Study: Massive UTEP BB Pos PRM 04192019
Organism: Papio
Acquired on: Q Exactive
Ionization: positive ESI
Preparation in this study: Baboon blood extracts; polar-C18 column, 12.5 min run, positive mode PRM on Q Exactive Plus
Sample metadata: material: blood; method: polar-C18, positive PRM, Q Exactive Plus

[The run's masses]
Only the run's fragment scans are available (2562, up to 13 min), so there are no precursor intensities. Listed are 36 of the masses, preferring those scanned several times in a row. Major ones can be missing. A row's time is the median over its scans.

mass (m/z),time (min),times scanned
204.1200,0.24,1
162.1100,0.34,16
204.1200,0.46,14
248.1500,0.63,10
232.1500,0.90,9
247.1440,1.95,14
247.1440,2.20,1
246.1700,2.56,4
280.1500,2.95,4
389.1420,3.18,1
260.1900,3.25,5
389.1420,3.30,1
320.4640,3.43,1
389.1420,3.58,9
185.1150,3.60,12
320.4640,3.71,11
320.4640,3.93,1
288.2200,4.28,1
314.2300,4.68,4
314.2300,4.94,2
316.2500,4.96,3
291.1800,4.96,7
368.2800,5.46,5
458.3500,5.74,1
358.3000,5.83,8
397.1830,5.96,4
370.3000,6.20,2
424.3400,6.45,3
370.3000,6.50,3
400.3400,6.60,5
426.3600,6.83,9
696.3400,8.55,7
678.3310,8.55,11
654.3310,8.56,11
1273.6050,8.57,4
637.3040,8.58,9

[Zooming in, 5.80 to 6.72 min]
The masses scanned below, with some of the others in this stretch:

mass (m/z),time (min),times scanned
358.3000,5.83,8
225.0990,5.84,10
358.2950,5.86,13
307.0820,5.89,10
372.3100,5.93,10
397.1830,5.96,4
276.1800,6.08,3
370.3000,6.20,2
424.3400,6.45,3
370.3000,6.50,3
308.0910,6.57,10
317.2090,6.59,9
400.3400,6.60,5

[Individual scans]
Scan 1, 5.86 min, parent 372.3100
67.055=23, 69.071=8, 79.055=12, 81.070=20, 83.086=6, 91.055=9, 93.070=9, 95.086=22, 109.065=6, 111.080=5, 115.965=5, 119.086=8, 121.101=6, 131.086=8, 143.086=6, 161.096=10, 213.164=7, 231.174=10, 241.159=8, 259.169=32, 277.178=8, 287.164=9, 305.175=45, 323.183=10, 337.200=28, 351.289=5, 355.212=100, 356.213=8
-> The ion is C21H42NO4+. A better scan would help confirm this. Much of the strong signal is not assigned to this ion.

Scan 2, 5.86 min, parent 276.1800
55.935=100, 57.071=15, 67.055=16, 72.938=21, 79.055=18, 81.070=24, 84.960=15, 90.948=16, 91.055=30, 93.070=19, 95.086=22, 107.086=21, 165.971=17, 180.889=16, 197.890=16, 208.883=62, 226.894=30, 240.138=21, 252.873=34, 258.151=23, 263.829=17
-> Ion formula probably C13H26NO5+. A better scan would help confirm this.

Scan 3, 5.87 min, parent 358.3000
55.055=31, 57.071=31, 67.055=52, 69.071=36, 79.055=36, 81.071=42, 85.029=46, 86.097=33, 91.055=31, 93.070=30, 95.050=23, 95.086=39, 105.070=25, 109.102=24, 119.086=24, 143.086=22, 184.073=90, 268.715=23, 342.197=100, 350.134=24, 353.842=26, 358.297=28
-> Fragments with one fitting formula: 95.086 C7H11+, 85.029 C4H5O2+, 81.071 C6H9+, 69.071 C5H9+, 67.055 C5H7+.

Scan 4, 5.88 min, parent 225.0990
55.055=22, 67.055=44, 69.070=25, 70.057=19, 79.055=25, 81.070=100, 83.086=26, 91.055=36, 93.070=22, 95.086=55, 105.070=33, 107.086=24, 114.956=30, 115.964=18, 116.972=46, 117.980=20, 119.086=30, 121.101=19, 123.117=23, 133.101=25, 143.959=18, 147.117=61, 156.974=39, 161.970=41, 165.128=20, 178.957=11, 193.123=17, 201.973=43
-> Fragments with one fitting formula: 105.070 C8H9+, 95.086 C7H11+, 91.055 C7H7+, 81.070 C6H9+, 67.055 C5H7+. Commonly read as 91.055 (benzyl or tropylium), though other structures fit.

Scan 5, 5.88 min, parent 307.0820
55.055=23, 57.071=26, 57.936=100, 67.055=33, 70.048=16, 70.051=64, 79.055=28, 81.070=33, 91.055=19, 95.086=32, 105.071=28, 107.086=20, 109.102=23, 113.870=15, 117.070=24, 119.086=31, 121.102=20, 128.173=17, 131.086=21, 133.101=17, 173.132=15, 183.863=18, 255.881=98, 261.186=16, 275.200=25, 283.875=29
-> Ion formula probably C16H11N4O3+. The call may need more than this one scan.

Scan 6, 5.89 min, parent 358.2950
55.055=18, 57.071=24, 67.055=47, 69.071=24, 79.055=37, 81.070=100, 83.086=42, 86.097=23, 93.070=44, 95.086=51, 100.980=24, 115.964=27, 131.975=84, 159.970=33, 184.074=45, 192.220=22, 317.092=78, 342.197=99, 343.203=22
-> Fragments with one fitting formula: 95.086 C7H11+, 93.070 C7H9+, 83.086 C6H11+, 81.070 C6H9+, 67.055 C5H7+.

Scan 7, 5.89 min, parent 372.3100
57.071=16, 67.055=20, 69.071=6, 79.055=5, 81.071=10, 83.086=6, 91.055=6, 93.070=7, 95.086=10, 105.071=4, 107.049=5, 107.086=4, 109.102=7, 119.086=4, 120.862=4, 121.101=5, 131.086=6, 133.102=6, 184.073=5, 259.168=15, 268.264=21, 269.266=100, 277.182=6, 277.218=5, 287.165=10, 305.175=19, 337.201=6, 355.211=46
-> Ion formula probably C21H42NO4+. A better scan would help confirm this.

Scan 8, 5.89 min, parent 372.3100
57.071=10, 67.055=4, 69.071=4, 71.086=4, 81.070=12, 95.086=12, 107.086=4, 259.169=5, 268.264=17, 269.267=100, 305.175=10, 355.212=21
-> Ion formula probably C21H42NO4+. A better scan would help confirm this.

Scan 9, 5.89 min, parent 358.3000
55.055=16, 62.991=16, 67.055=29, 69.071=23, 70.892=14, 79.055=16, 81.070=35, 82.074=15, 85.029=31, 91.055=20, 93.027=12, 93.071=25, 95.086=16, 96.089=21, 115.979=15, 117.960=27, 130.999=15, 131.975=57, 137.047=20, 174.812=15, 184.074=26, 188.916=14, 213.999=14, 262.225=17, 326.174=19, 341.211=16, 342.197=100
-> Fragments with one fitting formula: 93.071 C7H9+, 85.029 C4H5O2+, 81.070 C6H9+, 69.071 C5H9+, 67.055 C5H7+.

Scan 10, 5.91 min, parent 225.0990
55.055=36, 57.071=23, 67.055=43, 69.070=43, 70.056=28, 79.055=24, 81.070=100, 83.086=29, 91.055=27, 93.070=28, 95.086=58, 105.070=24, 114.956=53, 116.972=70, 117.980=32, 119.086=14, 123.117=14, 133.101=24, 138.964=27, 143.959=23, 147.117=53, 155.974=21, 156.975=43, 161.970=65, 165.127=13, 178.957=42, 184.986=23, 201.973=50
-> Fragments with one fitting formula: 95.086 C7H11+, 81.070 C6H9+, 69.070 C5H9+, 67.055 C5H7+, 55.055 C4H7+.

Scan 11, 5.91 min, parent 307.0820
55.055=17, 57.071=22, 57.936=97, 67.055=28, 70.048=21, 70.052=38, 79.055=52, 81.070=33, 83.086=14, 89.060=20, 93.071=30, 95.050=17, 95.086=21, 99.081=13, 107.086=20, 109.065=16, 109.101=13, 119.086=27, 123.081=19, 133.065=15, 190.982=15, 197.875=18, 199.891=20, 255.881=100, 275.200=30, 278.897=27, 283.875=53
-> Fragments with one fitting formula: 119.086 C9H11+, 93.071 C7H9+, 81.070 C6H9+, 79.055 C6H7+, 67.055 C5H7+.

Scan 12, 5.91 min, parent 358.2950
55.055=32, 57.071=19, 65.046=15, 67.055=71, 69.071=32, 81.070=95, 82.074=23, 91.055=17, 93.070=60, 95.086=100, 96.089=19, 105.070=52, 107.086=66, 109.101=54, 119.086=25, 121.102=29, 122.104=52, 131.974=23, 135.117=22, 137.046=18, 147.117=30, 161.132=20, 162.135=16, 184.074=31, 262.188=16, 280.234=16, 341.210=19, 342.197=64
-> Fragments with one fitting formula: 107.086 C8H11+, 95.086 C7H11+, 93.070 C7H9+, 81.070 C6H9+, 67.055 C5H7+. Ranked ion formulas (unconfirmed): C20H40NO4+ 0.52.

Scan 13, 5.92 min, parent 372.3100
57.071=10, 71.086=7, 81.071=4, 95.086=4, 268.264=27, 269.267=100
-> Ion formula probably C21H42NO4+. A better scan would help confirm this.

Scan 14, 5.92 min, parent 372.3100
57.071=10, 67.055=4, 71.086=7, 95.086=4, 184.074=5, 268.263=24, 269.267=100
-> Ion formula probably C21H42NO4+. A better scan would help confirm this.

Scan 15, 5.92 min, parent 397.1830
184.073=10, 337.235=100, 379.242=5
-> The ion is C18H30NaO8+. A better scan would help confirm this.

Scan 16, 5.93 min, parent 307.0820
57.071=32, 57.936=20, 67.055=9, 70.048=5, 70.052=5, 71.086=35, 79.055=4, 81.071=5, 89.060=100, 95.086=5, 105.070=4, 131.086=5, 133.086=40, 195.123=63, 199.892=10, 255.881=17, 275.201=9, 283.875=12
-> Ion formula probably C15H15O7+. The call may need more than this one scan.

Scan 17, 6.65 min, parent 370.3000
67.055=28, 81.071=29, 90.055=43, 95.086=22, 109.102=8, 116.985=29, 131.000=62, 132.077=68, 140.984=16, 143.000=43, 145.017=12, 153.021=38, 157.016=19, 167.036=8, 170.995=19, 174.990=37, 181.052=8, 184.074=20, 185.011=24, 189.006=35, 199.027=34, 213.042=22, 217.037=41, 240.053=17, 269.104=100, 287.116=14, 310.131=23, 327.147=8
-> Fragments with one fitting formula: 109.102 C8H13+, 95.086 C7H11+, 90.055 C3H8NO2+, 81.071 C6H9+, 67.055 C5H7+.

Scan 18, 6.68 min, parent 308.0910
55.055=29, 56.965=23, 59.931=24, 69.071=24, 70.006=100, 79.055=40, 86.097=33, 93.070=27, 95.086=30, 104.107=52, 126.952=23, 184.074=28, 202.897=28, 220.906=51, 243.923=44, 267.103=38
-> Fragments with one fitting formula: 104.107 C5H14NO+, 95.086 C7H11+, 86.097 C5H12N+, 79.055 C6H7+, 55.055 C4H7+. Commonly read as 104.107 (choline), though other structures fit.

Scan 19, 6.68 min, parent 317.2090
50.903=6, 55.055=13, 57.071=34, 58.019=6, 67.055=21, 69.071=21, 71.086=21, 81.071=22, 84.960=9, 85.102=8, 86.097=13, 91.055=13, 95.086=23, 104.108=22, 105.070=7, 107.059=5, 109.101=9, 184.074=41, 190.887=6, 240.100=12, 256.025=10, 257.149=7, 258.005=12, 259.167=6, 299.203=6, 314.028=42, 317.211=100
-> Fragments with one fitting formula: 104.108 C5H14NO+, 95.086 C7H11+, 81.071 C6H9+, 69.071 C5H9+, 57.071 C4H9+. Commonly read as 104.108 (choline), though other structures fit.

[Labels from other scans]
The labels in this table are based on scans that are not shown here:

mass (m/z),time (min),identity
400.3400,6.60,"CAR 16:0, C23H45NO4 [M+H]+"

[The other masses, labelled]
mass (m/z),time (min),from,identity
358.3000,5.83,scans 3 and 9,no label
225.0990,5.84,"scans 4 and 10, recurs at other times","no label (perhaps background, or a peak's tail)"
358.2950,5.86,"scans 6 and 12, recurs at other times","no label (perhaps background, or a peak's tail)"
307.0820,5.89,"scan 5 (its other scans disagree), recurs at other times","tentatively C16H11N4O3+ (perhaps background, or a peak's tail)"
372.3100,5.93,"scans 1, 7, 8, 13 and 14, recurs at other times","probably C21H42NO4+ (the spectrum may be mixed) (perhaps background, or a peak's tail)"
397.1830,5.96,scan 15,probably C18H30NaO8+
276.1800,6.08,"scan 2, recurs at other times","tentatively C13H26NO5+ (perhaps background, or a peak's tail)"
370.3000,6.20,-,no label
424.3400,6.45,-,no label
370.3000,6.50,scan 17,no label
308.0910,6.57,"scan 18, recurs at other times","no label (perhaps background, or a peak's tail)"
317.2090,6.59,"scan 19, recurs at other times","no label (perhaps background, or a peak's tail)"